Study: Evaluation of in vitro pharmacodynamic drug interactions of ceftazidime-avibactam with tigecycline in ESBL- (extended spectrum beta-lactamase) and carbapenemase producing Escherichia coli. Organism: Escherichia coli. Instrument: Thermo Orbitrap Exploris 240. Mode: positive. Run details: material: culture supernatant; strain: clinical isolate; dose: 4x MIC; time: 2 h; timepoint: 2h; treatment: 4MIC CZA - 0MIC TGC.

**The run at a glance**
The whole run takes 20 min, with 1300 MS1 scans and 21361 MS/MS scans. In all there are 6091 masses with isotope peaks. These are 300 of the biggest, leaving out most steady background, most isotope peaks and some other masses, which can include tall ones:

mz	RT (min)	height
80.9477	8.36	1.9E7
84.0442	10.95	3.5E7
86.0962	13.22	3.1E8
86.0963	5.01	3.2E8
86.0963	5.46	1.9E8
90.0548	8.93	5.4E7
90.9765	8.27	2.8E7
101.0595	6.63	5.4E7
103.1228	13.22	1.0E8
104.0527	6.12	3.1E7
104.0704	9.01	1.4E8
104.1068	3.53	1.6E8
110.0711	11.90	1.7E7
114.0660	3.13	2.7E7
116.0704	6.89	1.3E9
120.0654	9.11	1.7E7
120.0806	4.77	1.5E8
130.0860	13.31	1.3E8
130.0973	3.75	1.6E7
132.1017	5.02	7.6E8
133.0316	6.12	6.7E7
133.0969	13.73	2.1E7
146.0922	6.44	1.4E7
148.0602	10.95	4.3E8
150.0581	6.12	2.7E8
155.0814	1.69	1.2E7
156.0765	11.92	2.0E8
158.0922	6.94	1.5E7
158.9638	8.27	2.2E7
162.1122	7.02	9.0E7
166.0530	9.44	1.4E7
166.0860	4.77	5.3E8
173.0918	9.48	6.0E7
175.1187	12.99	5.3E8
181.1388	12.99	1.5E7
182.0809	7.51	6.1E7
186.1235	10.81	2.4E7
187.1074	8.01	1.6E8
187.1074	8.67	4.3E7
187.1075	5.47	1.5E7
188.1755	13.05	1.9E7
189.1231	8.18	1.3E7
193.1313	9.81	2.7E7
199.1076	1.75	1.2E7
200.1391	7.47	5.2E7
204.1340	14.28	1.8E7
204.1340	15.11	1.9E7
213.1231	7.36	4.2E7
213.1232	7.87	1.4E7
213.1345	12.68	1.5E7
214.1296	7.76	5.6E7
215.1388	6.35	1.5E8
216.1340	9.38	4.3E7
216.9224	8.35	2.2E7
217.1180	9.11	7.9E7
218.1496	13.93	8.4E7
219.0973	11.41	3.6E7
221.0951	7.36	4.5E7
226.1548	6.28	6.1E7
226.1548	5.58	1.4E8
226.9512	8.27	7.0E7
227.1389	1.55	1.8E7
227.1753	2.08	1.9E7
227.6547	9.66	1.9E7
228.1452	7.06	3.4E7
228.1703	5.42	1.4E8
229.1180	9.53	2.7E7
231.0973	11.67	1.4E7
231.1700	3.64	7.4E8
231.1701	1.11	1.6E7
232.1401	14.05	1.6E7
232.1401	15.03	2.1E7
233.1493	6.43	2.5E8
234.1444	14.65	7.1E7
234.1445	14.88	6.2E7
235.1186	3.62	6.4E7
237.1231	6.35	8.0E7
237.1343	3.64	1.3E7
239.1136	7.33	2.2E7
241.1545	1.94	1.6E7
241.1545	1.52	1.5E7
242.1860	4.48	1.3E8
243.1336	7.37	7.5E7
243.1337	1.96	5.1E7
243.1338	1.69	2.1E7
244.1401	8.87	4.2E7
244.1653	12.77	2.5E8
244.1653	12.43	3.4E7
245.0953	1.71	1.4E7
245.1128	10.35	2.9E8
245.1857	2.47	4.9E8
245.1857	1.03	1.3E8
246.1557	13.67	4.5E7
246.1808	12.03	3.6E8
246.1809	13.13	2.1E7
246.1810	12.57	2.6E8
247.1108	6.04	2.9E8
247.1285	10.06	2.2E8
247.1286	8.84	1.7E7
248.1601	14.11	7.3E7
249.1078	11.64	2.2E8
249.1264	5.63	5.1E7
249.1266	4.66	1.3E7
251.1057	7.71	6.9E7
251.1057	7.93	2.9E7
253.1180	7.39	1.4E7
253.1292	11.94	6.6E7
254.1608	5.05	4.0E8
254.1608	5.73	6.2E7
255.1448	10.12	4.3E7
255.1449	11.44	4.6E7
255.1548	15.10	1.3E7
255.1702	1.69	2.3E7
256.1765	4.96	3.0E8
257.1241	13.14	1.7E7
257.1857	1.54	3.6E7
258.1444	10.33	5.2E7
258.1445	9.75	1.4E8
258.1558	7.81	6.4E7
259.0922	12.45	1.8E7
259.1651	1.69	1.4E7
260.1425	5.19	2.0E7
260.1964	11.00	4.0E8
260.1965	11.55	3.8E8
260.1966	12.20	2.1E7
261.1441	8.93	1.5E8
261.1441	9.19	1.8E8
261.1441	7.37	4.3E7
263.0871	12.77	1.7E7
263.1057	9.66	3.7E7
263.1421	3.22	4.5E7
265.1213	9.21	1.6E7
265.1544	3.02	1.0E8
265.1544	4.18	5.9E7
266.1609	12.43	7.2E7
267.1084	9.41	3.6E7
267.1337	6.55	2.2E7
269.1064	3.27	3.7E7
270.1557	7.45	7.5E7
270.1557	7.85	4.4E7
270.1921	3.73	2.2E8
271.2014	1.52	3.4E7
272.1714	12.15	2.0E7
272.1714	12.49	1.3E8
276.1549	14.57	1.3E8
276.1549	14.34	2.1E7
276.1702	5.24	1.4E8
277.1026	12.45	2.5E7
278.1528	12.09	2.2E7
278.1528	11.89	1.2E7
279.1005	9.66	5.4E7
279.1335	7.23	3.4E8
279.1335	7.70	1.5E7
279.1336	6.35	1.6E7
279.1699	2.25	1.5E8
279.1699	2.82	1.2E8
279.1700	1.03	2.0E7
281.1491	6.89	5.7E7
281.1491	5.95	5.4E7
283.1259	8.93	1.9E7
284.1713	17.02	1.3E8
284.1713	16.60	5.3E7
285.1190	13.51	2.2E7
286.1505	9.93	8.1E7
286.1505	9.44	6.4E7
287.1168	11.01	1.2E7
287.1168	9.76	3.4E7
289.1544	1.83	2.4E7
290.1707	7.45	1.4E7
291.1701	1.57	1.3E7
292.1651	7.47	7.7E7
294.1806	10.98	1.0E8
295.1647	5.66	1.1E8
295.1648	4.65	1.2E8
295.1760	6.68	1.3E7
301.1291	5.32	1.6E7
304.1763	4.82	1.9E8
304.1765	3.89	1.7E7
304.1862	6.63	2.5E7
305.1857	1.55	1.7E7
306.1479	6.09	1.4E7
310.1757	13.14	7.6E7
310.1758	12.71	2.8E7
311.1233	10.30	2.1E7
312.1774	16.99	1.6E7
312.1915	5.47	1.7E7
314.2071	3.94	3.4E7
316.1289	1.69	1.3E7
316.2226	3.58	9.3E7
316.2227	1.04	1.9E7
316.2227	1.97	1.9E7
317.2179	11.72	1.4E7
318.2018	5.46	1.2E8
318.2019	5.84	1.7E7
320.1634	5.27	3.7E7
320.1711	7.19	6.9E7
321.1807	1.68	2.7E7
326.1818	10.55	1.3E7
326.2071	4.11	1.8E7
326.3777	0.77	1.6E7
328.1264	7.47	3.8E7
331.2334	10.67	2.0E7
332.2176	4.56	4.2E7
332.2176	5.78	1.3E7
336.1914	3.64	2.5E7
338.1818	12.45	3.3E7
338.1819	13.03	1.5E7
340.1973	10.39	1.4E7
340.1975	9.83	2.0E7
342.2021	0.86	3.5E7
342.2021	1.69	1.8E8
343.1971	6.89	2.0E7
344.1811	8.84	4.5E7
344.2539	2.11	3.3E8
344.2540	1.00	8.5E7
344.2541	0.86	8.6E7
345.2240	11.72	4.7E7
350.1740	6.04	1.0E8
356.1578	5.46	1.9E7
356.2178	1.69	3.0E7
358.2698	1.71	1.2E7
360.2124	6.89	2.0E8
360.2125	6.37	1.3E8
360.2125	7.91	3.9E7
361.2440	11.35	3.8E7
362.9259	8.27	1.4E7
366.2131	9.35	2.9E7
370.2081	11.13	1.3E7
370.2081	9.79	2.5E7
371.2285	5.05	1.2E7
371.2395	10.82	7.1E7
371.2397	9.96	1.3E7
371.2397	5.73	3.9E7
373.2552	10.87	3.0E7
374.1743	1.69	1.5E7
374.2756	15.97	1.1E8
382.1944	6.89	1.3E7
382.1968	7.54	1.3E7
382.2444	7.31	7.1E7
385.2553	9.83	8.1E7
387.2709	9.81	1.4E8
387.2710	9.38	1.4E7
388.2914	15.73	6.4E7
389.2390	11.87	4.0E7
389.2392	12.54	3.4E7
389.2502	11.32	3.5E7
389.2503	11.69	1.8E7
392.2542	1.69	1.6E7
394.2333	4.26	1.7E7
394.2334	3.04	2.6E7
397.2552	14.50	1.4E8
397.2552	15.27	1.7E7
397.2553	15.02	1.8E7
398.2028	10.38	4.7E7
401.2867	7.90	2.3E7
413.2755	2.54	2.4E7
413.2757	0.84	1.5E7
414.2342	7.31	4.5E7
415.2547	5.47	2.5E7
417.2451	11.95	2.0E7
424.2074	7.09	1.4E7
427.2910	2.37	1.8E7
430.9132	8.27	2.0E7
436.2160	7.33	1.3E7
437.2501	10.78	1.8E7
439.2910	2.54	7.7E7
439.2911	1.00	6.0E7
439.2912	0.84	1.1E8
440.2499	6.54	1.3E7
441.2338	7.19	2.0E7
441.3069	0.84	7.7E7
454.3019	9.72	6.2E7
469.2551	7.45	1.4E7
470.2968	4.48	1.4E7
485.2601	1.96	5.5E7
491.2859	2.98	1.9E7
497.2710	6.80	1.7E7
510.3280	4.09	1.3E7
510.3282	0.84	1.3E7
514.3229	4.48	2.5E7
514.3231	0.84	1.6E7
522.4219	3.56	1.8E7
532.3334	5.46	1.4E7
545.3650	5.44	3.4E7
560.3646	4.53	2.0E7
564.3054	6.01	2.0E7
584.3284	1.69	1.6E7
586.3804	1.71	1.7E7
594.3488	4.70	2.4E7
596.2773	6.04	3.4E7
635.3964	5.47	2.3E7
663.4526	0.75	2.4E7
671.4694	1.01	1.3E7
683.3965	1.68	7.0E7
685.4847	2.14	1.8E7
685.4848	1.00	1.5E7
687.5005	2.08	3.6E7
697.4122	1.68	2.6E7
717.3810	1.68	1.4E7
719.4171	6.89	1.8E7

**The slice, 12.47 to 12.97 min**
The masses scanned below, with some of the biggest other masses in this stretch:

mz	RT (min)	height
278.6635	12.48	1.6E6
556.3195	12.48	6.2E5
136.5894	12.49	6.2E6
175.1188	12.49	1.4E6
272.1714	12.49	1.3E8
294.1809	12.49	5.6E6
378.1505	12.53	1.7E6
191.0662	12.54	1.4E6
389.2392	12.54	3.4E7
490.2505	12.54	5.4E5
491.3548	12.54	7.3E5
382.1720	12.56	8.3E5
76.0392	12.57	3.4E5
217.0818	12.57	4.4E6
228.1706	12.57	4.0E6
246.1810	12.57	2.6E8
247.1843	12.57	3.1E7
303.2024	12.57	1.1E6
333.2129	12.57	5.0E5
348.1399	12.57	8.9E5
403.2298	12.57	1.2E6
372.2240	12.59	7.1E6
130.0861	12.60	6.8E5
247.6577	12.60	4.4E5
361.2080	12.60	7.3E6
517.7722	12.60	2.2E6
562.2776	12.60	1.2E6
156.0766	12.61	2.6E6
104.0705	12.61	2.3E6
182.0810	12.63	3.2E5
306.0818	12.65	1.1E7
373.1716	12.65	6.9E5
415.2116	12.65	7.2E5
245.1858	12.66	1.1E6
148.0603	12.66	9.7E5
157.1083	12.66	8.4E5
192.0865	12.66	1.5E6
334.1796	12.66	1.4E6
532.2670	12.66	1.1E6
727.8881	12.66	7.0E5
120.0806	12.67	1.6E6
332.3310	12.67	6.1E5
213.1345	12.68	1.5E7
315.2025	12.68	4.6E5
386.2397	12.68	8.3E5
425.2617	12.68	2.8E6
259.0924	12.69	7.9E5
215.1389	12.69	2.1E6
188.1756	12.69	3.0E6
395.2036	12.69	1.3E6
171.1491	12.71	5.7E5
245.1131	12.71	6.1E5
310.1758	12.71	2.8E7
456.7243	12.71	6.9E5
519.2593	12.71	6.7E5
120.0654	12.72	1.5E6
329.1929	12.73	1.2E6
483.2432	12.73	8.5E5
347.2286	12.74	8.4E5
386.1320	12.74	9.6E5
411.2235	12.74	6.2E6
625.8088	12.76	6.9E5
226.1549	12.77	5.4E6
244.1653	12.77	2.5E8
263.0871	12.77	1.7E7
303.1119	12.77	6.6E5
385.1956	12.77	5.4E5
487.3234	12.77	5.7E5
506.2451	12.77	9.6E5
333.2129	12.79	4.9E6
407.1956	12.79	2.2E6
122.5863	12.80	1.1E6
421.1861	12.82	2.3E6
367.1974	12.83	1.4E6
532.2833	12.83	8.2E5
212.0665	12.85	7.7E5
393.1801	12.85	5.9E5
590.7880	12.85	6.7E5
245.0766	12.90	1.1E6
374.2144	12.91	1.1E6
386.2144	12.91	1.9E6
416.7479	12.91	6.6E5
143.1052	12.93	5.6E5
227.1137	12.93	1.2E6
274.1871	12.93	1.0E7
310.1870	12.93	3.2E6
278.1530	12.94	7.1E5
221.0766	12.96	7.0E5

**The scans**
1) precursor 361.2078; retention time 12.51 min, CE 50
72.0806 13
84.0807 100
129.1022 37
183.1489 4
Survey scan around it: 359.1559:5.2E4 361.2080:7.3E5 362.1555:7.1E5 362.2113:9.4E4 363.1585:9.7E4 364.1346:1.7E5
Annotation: Tentatively Lys-Val-Asp, CC(C)C(NC(=O)C(N)CCCCN)C(=O)NC(CC(=O)O)C(=O)O or a related isomer (C15H28N4O6, [M+H]+). Estimated probability 0.52.
Peaks:
72.0806 C4H10N+
84.0807 C5H10N+
129.1022 C6H13N2O+
183.1489 C10H19N2O+
Possible structures for C15H28N4O6 [M+H]+ (probability):
Lys-Val-Asp, CC(C)C(NC(=O)C(N)CCCCN)C(=O)NC(CC(=O)O)C(=O)O 0.46
none of these 0.54

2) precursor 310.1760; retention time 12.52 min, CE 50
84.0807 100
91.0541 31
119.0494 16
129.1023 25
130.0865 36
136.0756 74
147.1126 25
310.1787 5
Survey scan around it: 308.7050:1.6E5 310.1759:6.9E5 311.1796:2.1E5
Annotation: [M+H]+ of C15H23N3O4; probably tyrosyllysine, NCCCCC(NC(=O)C(N)Cc1ccc(O)cc1)C(=O)O or a near isomer. Estimated probability 0.73. Likely class: Carboxylic acids and derivatives.
Peaks:
84.0807 C5H10N+
91.0541 C7H7+
119.0494 C8H7O+
129.1023 C6H13N2O+
130.0865 C6H12NO2+
136.0756 C8H10NO+
147.1126 C6H15N2O2+
310.1787 C15H24N3O4+ precursor

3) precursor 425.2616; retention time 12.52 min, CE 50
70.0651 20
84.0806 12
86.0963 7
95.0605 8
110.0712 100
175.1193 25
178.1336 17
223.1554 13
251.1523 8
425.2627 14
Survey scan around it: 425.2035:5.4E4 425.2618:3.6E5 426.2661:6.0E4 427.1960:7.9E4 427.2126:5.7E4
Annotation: Tentatively CC(C)CC(NC(=O)C(N)Cc1cnc[nH]1)C(=O)NC(CCCN=C(N)N)C(=O)O or a related isomer (C18H32N8O4, [M+H]+). Estimated probability 0.53. Likely class: Polypeptides.
Peaks:
70.0651 C4H8N+
84.0806 C5H10N+
86.0963 C5H12N+
95.0605 C5H7N2+
110.0712 C5H8N3+
175.1193 C6H15N4O2+
178.1336 C10H16N3+
223.1554 C11H19N4O+
425.2627 C18H33N8O4+ precursor
Possible structures for C18H32N8O4 [M+H]+ (probability):
CC(C)CC(NC(=O)C(N)Cc1cnc[nH]1)C(=O)NC(CCCN=C(N)N)C(=O)O 0.17
histidylisoleucylarginine, CCC(C)C(NC(=O)C(N)Cc1cnc[nH]1)C(=O)NC(CCCN=C(N)N)C(=O)O 0.11
none of these 0.72

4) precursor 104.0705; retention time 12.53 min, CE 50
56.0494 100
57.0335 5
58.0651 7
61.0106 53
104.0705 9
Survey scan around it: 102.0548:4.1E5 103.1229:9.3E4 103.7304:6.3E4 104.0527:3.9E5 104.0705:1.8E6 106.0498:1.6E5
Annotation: Ion C4H10NO2+, likely [M+H]+ of C4H9NO2; structure open. Estimated probability 0.86.
Peaks:
56.0494 C3H6N+ loss of CH4O2
57.0335 C3H5O+ loss of CH5NO
58.0651 C3H8N+ loss of CH2O2
104.0705 C4H10NO2+ precursor
Possible structures for C4H9NO2 [M+H]+ (probability):
(3-aminooxetan-3-yl)methanol, NC1(CO)COC1 0.11
none of these 0.89

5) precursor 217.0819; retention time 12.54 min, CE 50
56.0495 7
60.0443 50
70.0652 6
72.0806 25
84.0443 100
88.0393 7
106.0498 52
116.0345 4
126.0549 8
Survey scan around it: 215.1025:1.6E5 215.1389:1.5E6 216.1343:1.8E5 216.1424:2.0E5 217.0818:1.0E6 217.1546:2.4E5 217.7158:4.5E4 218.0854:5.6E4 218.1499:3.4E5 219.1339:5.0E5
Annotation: Tentatively O=C1CCC(C(=O)NC(CO)C(=O)O)N1 or a related isomer (C8H12N2O5, [M+H]+). Estimated probability 0.51.
Peaks:
56.0495 C3H6N+
60.0443 C2H6NO+
70.0652 C4H8N+
72.0806 C4H10N+
84.0443 C4H6NO+
88.0393 C3H6NO2+
106.0498 C3H8NO3+
116.0345 C4H6NO3+
126.0549 C6H8NO2+ loss of C2H5NO3
Possible structures (probability):
O=C1CCC(C(=O)NC(CO)C(=O)O)N1 as [M+H]+ 0.46
H-glu-ser-oh, NC(CCC(=O)O)C(=O)NC(CO)C(=O)O as [M+H-H2O]+ 0.09
none of these 0.45

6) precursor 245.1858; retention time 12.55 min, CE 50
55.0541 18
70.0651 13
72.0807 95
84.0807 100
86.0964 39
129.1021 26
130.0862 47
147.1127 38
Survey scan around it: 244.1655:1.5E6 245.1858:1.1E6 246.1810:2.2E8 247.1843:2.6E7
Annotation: By mass alone: 147.1127 C6H15N2O2+, 130.0862 C6H12NO2+, 129.1021 C6H13N2O+, 86.0964 C5H12N+, 84.0807 C5H10N+, 72.0807 C4H10N+, 70.0651 C4H8N+, 55.0541 C4H7+. Often a marker: 86.0964 (leucine or isoleucine immonium), 84.0807 (lysine or pipecolate immonium); isomers are possible. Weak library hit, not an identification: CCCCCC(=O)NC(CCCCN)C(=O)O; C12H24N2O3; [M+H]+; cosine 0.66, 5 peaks.

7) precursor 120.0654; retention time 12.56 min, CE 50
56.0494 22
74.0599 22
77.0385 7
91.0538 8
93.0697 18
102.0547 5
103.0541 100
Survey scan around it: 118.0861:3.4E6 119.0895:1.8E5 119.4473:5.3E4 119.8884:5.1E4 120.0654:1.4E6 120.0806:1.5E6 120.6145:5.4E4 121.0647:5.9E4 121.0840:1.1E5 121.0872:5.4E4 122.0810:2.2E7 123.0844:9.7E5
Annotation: Ion formula C4H10NO3+; adduct and structure open. The spectrum may be mixed.

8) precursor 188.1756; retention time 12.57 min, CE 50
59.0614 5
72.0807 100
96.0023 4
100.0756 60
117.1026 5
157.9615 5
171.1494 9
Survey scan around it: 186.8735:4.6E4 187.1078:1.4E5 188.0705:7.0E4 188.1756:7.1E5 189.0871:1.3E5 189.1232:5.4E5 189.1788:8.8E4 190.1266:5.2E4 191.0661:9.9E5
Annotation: Tentatively N1-Acetylspermidine, CC(=O)NCCCNCCCCN (C9H21N3O, [M+H]+). Estimated probability 0.51. Likely class: Carboximidic acids and derivatives.
Peaks:
72.0807 C4H10N+
100.0756 C5H10NO+ loss of C4H12N2
117.1026 C5H13N2O+ loss of C4H9N
171.1494 C9H19N2O+ loss of NH3
Possible structures for C9H21N3O [M+H]+ (probability):
N1-Acetylspermidine, CC(=O)NCCCNCCCCN 0.51
N8-Acetylspermidine, CC(=O)NCCCCNCCCN 0.06
none of these 0.43

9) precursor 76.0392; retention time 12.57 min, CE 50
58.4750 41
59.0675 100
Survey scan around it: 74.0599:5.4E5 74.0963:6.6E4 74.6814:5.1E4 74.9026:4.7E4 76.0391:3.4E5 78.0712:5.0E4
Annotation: Best ion formula, uncertain: C2H6NO2+. This scan alone may not settle the call. Much of the strong signal is not assigned to this ion.

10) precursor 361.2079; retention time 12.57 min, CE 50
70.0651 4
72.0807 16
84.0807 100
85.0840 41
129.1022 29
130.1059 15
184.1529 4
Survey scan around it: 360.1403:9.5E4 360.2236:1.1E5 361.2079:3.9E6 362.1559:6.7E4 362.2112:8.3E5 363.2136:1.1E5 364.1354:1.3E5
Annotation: Tentatively Lys-Val-Asp, CC(C)C(NC(=O)C(N)CCCCN)C(=O)NC(CC(=O)O)C(=O)O or a related isomer (C15H28N4O6, [M+H]+). Estimated probability 0.51.
Peaks:
70.0651 C4H8N+
72.0807 C4H10N+
84.0807 C5H10N+
129.1022 C6H13N2O+
Possible structures for C15H28N4O6 [M+H]+ (probability):
Lys-Val-Asp, CC(C)C(NC(=O)C(N)CCCCN)C(=O)NC(CC(=O)O)C(=O)O 0.18
none of these 0.82

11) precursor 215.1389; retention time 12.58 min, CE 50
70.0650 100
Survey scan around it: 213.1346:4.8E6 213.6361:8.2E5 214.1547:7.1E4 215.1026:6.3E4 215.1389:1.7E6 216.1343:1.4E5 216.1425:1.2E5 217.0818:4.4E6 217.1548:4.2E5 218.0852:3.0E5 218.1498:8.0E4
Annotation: [M+H]+ of C10H18N2O3; probably H-Pro-Val-OH, CC(C)C(NC(=O)C1CCCN1)C(=O)O or a near isomer. Estimated probability 0.78.
Peaks:
70.0650 C4H8N+

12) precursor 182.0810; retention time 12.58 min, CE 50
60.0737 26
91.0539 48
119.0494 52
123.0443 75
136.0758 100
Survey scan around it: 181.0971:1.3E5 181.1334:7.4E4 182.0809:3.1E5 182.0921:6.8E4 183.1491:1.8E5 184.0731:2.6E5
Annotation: Tentatively Tyrosine, NC(Cc1ccc(O)cc1)C(=O)O or a related isomer (C9H11NO3, [M+H]+). Estimated probability 0.53.
Peaks:
91.0539 C7H7+ loss of C2H5NO3
119.0494 C8H7O+ loss of CH5NO2
123.0443 C7H7O2+ loss of C2H5NO
136.0758 C8H10NO+ loss of CH2O2
Possible structures for C9H11NO3 [M+H]+ (probability):
Tyrosine, NC(Cc1ccc(O)cc1)C(=O)O 0.37
o-Tyrosine, NC(Cc1ccccc1O)C(=O)O 0.04
3-Hydroxyphenylalanine, NC(Cc1cccc(O)c1)C(=O)O 0.04
none of these 0.55

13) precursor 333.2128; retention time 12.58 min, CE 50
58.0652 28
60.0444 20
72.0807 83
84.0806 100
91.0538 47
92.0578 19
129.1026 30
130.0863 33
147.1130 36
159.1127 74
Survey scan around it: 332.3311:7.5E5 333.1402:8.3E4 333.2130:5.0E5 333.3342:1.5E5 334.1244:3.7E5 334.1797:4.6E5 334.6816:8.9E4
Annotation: Tentatively valylseryllysine, CC(C)C(N)C(=O)NC(CO)C(=O)NC(CCCCN)C(=O)O or a related isomer (C14H28N4O5, [M+H]+). Estimated probability 0.51. Likely class: Polypeptides.
Peaks:
58.0652 C3H8N+
60.0444 C2H6NO+
72.0807 C4H10N+
84.0806 C5H10N+
91.0538 C7H7+
129.1026 C6H13N2O+
130.0863 C6H12NO2+
147.1130 C6H15N2O2+
159.1127 C7H15N2O2+
Possible structures for C14H28N4O5 [M+H]+ (probability):
valylseryllysine, CC(C)C(N)C(=O)NC(CO)C(=O)NC(CCCCN)C(=O)O 0.37
serylvalyllysine, CC(C)C(NC(=O)C(N)CO)C(=O)NC(CCCCN)C(=O)O 0.08
none of these 0.55

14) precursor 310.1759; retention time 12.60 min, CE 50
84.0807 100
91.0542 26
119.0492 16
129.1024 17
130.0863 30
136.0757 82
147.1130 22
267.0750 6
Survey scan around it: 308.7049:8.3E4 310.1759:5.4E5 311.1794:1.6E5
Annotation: [M+H]+ of C15H23N3O4; probably tyrosyllysine, NCCCCC(NC(=O)C(N)Cc1ccc(O)cc1)C(=O)O or a near isomer. Estimated probability 0.73.
Peaks:
84.0807 C5H10N+
91.0542 C7H7+
119.0492 C8H7O+
129.1024 C6H13N2O+
130.0863 C6H12NO2+
136.0757 C8H10NO+
147.1130 C6H15N2O2+

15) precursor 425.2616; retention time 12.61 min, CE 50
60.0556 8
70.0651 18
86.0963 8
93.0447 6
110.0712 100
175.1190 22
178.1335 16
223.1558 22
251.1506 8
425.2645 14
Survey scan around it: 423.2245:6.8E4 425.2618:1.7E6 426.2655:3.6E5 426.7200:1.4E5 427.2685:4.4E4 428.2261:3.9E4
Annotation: Tentatively CC(C)CC(NC(=O)C(N)Cc1cnc[nH]1)C(=O)NC(CCCN=C(N)N)C(=O)O or a related isomer (C18H32N8O4, [M+H]+). Estimated probability 0.53.
Peaks:
70.0651 C4H8N+
86.0963 C5H12N+
93.0447 C5H5N2+
110.0712 C5H8N3+
175.1190 C6H15N4O2+
178.1335 C10H16N3+
223.1558 C11H19N4O+
251.1506 C12H19N4O2+
425.2645 C18H33N8O4+ precursor
Possible structures for C18H32N8O4 [M+H]+ (probability):
CC(C)CC(NC(=O)C(N)Cc1cnc[nH]1)C(=O)NC(CCCN=C(N)N)C(=O)O 0.17
histidylisoleucylarginine, CCC(C)C(NC(=O)C(N)Cc1cnc[nH]1)C(=O)NC(CCCN=C(N)N)C(=O)O 0.11
none of these 0.72

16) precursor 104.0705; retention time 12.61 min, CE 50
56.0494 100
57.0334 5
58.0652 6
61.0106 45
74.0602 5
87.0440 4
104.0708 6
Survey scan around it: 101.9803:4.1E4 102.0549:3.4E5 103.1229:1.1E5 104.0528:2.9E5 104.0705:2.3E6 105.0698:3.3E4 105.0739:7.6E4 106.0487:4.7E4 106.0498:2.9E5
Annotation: Ion C4H10NO2+, likely [M+H]+ of C4H9NO2; structure open. Estimated probability 0.86.
Peaks:
56.0494 C3H6N+ loss of CH4O2
57.0334 C3H5O+ loss of CH5NO
58.0652 C3H8N+ loss of CH2O2
74.0602 C3H8NO+ loss of CH2O
87.0440 C4H7O2+ loss of NH3
104.0708 C4H10NO2+ precursor
Possible structures for C4H9NO2 [M+H]+ (probability):
(3-aminooxetan-3-yl)methanol, NC1(CO)COC1 0.11
none of these 0.89

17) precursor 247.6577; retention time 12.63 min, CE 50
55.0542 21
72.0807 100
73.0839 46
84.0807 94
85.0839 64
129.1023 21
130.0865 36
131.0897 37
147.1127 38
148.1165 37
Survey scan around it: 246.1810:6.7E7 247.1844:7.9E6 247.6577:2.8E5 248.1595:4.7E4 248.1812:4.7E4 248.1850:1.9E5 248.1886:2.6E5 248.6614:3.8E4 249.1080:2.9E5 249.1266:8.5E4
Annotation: No annotation. The spectrum may be mixed.

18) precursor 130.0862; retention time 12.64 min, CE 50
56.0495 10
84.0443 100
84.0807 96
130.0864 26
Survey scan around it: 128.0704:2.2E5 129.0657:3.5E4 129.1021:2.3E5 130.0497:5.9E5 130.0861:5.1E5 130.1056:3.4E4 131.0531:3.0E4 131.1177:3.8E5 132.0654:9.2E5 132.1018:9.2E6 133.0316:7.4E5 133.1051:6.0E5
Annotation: Ion formula C6H12NO2+; adduct and structure open. May be an in-source fragment. Estimated probability 1.00.
Peaks:
56.0495 C3H6N+ loss of C3H6O2
84.0443 C4H6NO+ loss of C2H6O
84.0807 C5H10N+ loss of CH2O2
130.0864 C6H12NO2+ precursor

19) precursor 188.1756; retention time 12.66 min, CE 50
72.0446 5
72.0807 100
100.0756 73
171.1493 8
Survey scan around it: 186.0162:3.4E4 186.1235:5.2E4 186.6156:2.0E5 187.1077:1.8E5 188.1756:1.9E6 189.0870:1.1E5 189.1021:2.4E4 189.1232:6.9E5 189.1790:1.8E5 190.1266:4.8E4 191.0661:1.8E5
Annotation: C9H21N3O, [M+H]+: N1-Acetylspermidine or an isomer (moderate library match). CC(=O)NCCCNCCCCN.
Peaks:
72.0446 C3H6NO+
72.0807 C4H10N+
100.0756 C5H10NO+ loss of C4H12N2
171.1493 C9H19N2O+ loss of NH3

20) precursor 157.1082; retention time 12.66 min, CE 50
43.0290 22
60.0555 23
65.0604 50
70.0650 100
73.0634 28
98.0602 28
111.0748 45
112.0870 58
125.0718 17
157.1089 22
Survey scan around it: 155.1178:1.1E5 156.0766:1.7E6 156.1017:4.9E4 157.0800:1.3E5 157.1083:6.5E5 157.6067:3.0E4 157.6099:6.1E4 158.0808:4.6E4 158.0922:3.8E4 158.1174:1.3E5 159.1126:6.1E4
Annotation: Ion formula C6H13N4O+; adduct and structure open. Estimated probability 1.00. Likely class: Carboxylic acids and derivatives.
Peaks:
70.0650 C4H8N+ loss of C2H5N3O
98.0602 C5H8NO+ loss of CH5N3
112.0870 C5H10N3+ loss of CH3NO
157.1089 C6H13N4O+ precursor

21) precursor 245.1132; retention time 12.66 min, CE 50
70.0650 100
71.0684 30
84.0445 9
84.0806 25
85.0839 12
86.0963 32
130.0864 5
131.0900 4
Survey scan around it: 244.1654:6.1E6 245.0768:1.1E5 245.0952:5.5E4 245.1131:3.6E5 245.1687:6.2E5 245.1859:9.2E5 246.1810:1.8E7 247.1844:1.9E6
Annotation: Ion C10H17N2O5+, likely [M+H]+ of C10H16N2O5; structure open. Estimated probability 0.98. Likely class: Carboxylic acids and derivatives.
Peaks:
70.0650 C4H8N+
84.0445 C4H6NO+
84.0806 C5H10N+
86.0963 C5H12N+
130.0864 C6H12NO2+
Possible structures for C10H16N2O5 [M+H]+ (probability):
Prolylglutamic acid, O=C(O)CCC(NC(=O)C1CCCN1)C(=O)O 0.44
none of these 0.56

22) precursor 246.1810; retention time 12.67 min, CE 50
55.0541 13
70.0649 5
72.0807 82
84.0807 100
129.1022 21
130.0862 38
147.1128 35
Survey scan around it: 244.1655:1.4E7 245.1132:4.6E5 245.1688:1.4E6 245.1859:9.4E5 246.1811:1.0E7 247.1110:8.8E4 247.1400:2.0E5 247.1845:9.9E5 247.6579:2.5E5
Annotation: Ion C11H24N3O3+, likely [M+H]+ of C11H23N3O3; structure open. Estimated probability 0.99. Likely class: Carboxylic acids and derivatives.
Peaks:
55.0541 C4H7+
70.0649 C4H8N+
72.0807 C4H10N+
84.0807 C5H10N+
129.1022 C6H13N2O+
130.0862 C6H12NO2+
147.1128 C6H15N2O2+ loss of C5H9NO

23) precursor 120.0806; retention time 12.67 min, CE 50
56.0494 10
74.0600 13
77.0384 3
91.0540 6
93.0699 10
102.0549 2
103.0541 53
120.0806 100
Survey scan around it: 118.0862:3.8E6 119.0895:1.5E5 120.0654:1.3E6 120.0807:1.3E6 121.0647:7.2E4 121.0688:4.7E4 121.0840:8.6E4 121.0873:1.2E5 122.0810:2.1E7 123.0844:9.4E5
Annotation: Ion formula C8H10N+; adduct and structure open. May be an in-source fragment. Estimated probability 1.00.
Peaks:
56.0494 C3H6N+ loss of C5H4
77.0384 C6H5+ loss of C2H5N
91.0540 C7H7+ loss of CH3N
93.0699 C7H9+ loss of HCN
103.0541 C8H7+ loss of NH3
120.0806 C8H10N+ precursor

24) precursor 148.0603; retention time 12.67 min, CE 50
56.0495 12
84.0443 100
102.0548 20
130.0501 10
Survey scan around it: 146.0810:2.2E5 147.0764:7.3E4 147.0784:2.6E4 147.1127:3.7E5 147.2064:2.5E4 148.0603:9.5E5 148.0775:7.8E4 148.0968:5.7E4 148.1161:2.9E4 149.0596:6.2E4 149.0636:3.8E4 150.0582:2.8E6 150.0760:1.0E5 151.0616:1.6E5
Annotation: glutamic acid, NC(CCC(=O)O)C(=O)O; C5H9NO4, [M+H]+. No standard was run. Estimated probability 0.93.
Peaks:
56.0495 C3H6N+ loss of C2H4O4
84.0443 C4H6NO+ loss of CH2O2 + H2O
102.0548 C4H8NO2+ loss of CH2O2
130.0501 C5H8NO3+ loss of H2O
Possible structures for C5H9NO4 [M+H]+ (probability):
glutamic acid, NC(CCC(=O)O)C(=O)O 0.93
none of these 0.07

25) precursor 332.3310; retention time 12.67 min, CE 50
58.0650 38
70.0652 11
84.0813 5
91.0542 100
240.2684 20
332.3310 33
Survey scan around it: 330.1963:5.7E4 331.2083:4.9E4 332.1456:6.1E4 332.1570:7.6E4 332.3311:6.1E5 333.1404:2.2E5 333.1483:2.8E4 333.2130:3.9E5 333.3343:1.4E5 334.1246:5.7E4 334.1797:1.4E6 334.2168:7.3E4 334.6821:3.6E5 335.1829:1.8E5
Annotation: Ion formula C23H42N+; adduct and structure open. Estimated probability 1.00. Likely class: Benzene and substituted derivatives.
Peaks:
58.0650 C3H8N+
70.0652 C4H8N+
84.0813 C5H10N+
91.0542 C7H7+
240.2684 C16H34N+ loss of C7H8
332.3310 C23H42N+ precursor

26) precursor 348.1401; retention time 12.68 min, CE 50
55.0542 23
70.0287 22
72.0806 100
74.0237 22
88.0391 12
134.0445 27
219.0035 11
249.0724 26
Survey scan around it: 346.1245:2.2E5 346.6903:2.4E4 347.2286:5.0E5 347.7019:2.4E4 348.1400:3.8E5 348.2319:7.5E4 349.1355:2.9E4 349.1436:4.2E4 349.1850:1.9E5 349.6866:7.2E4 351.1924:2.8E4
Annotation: Ion C13H22N3O8+, likely [M+H]+ of C13H21N3O8; structure open. Estimated probability 1.00.
Peaks:
55.0542 C4H7+
70.0287 C3H4NO+
72.0806 C4H10N+
74.0237 C2H4NO2+
88.0391 C3H6NO2+
134.0445 C4H8NO4+
249.0724 C8H13N2O7+ loss of C5H9NO

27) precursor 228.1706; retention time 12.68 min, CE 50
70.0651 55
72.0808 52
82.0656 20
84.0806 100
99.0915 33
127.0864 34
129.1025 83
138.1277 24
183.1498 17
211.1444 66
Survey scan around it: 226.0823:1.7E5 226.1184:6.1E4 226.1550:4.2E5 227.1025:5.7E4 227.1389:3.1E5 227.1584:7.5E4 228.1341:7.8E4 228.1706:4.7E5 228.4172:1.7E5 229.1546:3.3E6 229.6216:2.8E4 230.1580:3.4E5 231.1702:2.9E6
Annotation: Ion formula C11H22N3O2+; adduct and structure open. Estimated probability 0.98. Likely class: Carboxylic acids and derivatives.
Peaks:
70.0651 C4H8N+
72.0808 C4H10N+
82.0656 C5H8N+
84.0806 C5H10N+
99.0915 C5H11N2+
127.0864 C6H11N2O+
129.1025 C6H13N2O+ loss of C5H9NO
138.1277 C9H16N+ loss of C2H6N2O2
183.1498 C10H19N2O+ loss of CH3NO
211.1444 C11H19N2O2+ loss of NH3

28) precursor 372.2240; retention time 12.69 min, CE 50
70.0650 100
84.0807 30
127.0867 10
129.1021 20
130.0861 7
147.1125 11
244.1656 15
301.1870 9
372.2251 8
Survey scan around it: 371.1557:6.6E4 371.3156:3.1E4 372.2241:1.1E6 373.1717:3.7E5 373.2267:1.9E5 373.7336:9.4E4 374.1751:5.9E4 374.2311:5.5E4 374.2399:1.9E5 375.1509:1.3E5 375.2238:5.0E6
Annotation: Ion C16H30N5O5+, likely [M+H]+ of C16H29N5O5; structure open. Estimated probability 1.00.
Peaks:
70.0650 C4H8N+
84.0807 C5H10N+
127.0867 C6H11N2O+
129.1021 C6H13N2O+
130.0861 C6H12NO2+
147.1125 C6H15N2O2+
244.1656 C11H22N3O3+
301.1870 C13H25N4O4+ loss of C3H5NO
372.2251 C16H30N5O5+ precursor
Possible structures for C16H29N5O5 [M+H]+ (probability):
CC(N)C(=O)NCC(=O)N1CCCC1C(=O)NC(CCCCN)C(=O)O (in silico) 0.23
none of these 0.77

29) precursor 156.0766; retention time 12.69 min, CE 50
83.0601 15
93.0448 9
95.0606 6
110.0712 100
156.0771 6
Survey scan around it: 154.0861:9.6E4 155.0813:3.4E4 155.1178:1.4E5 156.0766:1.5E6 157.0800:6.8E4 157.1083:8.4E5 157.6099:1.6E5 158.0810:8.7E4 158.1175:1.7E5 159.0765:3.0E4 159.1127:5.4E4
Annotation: Level 2: histidine | C6H9N3O2 | [M+H]+ | n1c[nH]c(CC(N)C(=O)O)c1.
Peaks:
83.0601 C4H7N2+ loss of C2H3NO2
93.0448 C5H5N2+ loss of CH5NO2
95.0606 C5H7N2+ loss of CH3NO2
110.0712 C5H8N3+ histidine immonium
156.0771 C6H10N3O2+ precursor

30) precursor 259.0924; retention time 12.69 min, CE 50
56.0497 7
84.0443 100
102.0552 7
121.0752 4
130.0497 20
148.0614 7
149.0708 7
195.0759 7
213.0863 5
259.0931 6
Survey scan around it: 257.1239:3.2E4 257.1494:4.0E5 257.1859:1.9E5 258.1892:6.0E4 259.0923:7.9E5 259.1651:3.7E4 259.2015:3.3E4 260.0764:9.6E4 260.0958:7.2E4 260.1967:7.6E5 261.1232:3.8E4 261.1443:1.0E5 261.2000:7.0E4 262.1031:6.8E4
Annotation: Ion formula C10H15N2O6+; adduct and structure open. Estimated probability 1.00. Likely class: Carboxylic acids and derivatives.
Peaks:
56.0497 C3H6N+
84.0443 C4H6NO+
102.0552 C4H8NO2+
121.0752 C7H9N2+
130.0497 C5H8NO3+
149.0708 C8H9N2O+
195.0759 C9H11N2O3+ loss of CH2O2 + H2O
213.0863 C9H13N2O4+ loss of CH2O2
259.0931 C10H15N2O6+ precursor

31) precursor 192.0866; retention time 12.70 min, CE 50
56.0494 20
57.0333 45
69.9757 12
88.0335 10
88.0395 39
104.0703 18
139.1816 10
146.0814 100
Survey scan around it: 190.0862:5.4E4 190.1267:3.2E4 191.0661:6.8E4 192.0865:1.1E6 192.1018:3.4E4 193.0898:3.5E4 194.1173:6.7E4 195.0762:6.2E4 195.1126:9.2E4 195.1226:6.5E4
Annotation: Ion C7H14NO5+, likely [M+H]+ of C7H13NO5; structure open. Estimated probability 0.96.
Peaks:
56.0494 C3H6N+
57.0333 C3H5O+
88.0395 C3H6NO2+
104.0703 C4H10NO2+ loss of C3H4O3
146.0814 C6H12NO3+ loss of CH2O2
Possible structures for C7H13NO5 [M+H]+ (probability):
CC1(C(=O)O)NC(CO)(CO)CO1 0.34
none of these 0.66

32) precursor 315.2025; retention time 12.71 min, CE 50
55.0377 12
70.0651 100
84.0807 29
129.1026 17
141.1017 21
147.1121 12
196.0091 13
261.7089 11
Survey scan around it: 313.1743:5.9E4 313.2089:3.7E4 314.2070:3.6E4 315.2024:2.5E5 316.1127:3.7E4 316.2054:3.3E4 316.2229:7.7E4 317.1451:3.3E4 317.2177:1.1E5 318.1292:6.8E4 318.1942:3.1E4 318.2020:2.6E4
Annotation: Ion C14H27N4O4+, likely [M+H]+ of C14H26N4O4; structure open. Estimated probability 0.96. Likely class: Polypeptides.
Peaks:
70.0651 C4H8N+
84.0807 C5H10N+
129.1026 C6H13N2O+
141.1017 C7H13N2O+
147.1121 C6H15N2O2+
Possible structures for C14H26N4O4 [M+H]+ (probability):
prolylalanyllysine, CC(NC(=O)C1CCCN1)C(=O)NC(CCCCN)C(=O)O 0.14
none of these 0.86

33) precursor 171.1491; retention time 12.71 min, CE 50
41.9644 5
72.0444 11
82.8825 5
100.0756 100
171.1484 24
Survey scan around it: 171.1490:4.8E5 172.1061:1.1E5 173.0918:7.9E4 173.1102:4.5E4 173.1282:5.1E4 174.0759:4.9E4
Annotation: Ion C9H19N2O+, likely [M+H]+ of C9H18N2O; structure open. Estimated probability 0.92.
Peaks:
72.0444 C3H6NO+ loss of C6H13N
100.0756 C5H10NO+ loss of C4H9N
171.1484 C9H19N2O+ precursor

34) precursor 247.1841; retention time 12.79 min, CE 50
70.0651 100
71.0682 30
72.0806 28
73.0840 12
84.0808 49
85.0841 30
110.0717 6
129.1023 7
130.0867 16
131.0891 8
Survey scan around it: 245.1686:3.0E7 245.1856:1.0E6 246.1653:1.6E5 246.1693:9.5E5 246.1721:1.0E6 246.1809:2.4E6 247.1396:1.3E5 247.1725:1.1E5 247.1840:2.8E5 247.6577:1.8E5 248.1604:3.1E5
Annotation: Ion C11H24N3O3+, likely [M+H]+ of C11H23N3O3; structure open. The selected precursor is its M+1 isotope peak. Estimated probability 0.93. The spectrum may be mixed.

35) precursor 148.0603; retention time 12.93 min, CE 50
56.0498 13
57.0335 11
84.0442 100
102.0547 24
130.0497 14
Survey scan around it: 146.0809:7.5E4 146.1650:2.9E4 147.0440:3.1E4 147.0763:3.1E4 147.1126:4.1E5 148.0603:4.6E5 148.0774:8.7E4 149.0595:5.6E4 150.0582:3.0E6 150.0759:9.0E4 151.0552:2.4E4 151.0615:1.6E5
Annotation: Ion formula C5H10NO4+; adduct and structure open. Estimated probability 1.00.
Peaks:
56.0498 C3H6N+ loss of C2H4O4
57.0335 C3H5O+ loss of C2H5NO3
84.0442 C4H6NO+ loss of CH2O2 + H2O
102.0547 C4H8NO2+ loss of CH2O2
130.0497 C5H8NO3+ loss of H2O

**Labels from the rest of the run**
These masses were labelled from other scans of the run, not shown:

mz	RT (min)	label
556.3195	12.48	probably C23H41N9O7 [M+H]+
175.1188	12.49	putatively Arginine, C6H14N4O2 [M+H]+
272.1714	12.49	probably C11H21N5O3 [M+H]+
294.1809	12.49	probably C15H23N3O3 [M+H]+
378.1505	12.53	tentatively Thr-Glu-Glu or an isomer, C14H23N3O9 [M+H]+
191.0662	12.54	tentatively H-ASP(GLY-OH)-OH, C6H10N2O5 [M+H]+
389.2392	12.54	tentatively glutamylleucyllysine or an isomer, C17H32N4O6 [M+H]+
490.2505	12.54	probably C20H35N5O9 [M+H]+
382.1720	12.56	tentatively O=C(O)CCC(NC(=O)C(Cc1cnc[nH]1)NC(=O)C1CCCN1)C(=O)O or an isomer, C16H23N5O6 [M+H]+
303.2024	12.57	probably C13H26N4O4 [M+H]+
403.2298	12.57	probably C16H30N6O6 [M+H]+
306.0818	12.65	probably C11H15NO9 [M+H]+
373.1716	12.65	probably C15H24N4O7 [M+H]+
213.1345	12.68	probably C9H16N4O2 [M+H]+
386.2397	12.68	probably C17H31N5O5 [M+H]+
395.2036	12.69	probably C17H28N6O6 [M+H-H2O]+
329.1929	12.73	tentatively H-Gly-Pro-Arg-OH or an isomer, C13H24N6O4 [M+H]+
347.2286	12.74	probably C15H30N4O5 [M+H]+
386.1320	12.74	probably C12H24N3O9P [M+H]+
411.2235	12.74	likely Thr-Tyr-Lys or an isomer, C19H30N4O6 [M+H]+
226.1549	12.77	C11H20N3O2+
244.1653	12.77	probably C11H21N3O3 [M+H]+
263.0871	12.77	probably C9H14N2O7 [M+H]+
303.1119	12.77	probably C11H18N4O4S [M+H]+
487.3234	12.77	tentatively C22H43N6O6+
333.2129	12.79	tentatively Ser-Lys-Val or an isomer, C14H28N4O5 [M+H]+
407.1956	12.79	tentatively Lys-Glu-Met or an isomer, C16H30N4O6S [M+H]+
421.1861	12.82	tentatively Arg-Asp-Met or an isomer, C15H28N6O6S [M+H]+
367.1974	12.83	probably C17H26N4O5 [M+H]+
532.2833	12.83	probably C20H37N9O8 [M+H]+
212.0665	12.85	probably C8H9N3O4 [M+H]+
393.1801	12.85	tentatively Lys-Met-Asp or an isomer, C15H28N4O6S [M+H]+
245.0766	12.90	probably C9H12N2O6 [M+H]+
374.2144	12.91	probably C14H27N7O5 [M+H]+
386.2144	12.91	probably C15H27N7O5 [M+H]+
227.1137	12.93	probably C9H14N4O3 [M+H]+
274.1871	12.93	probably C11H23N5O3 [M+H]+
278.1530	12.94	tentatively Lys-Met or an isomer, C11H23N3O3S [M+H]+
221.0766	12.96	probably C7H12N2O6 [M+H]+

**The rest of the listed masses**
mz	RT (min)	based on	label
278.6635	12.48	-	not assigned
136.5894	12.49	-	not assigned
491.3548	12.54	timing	probably [2M+H]+ of the molecule that gives 246.1810 (C11H23N3O3)
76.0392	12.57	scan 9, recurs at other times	tentatively C2H6NO2+ (the spectrum may be mixed) (perhaps background, or a peak's tail)
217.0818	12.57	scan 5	tentatively O=C1CCC(C(=O)NC(CO)C(=O)O)N1 or an isomer, C8H12N2O5 [M+H]+
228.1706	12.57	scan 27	C11H22N3O2+
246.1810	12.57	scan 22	probably C11H23N3O3 [M+H]+
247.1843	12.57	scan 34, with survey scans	probably an isotope peak of 246.1810
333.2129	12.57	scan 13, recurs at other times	tentatively valylseryllysine or an isomer, C14H28N4O5 [M+H]+ (perhaps background, or a peak's tail)
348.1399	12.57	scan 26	probably C13H21N3O8 [M+H]+
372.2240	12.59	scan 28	probably C16H29N5O5 [M+H]+
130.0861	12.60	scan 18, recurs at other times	C6H12NO2+ (perhaps background, or a peak's tail)
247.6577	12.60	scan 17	not assigned
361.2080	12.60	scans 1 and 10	tentatively Lys-Val-Asp or an isomer, C15H28N4O6 [M+H]+
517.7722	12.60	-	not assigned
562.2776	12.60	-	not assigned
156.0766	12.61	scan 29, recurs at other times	putatively histidine, C6H9N3O2 [M+H]+ (perhaps background, or a peak's tail)
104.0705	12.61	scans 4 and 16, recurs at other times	probably C4H9NO2 [M+H]+ (perhaps background, or a peak's tail)
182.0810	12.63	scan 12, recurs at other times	tentatively Tyrosine or an isomer, C9H11NO3 [M+H]+ (perhaps background, or a peak's tail)
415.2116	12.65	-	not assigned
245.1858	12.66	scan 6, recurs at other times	not assigned (perhaps background, or a peak's tail)
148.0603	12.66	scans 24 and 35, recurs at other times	glutamic acid, C5H9NO4 [M+H]+ (perhaps background, or a peak's tail)
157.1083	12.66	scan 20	C6H13N4O+
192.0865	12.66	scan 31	probably C7H13NO5 [M+H]+
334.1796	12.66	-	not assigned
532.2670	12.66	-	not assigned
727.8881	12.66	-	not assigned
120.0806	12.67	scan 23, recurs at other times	C8H10N+ (perhaps background, or a peak's tail)
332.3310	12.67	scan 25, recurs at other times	C23H42N+ (perhaps background, or a peak's tail)
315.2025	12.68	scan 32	probably C14H26N4O4 [M+H]+
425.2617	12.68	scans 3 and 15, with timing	tentatively CC(C)CC(NC(=O)C(N)Cc1cnc[nH]1)C(=O)NC(CCCN=C(N)N)C(=O)O or an isomer, C18H32N8O4 [M+H]+, though it may just be [2M+H]+ of the molecule that gives 213.1345 (C9H16N4O2)
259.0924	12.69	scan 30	C10H15N2O6+
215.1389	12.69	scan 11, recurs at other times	likely H-Pro-Val-OH or an isomer, C10H18N2O3 [M+H]+ (perhaps background, or a peak's tail)
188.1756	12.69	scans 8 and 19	tentatively N1-Acetylspermidine, C9H21N3O [M+H]+
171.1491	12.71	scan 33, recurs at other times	probably C9H18N2O [M+H]+ (perhaps background, or a peak's tail)
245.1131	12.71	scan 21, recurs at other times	probably C10H16N2O5 [M+H]+ (perhaps background, or a peak's tail)
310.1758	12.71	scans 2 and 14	likely tyrosyllysine or an isomer, C15H23N3O4 [M+H]+
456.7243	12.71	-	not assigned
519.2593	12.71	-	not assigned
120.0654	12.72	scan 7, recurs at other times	probably C4H10NO3+ (the spectrum may be mixed) (perhaps background, or a peak's tail)
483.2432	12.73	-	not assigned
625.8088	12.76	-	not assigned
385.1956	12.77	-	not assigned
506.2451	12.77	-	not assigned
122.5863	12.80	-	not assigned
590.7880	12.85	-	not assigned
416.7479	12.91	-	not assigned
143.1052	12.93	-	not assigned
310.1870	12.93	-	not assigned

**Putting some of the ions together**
- At 12.57 min, 2 masses probably come from one molecule, C11H23N3O3: 246.1810 [M+H]+ and 491.3548 [2M+H]+.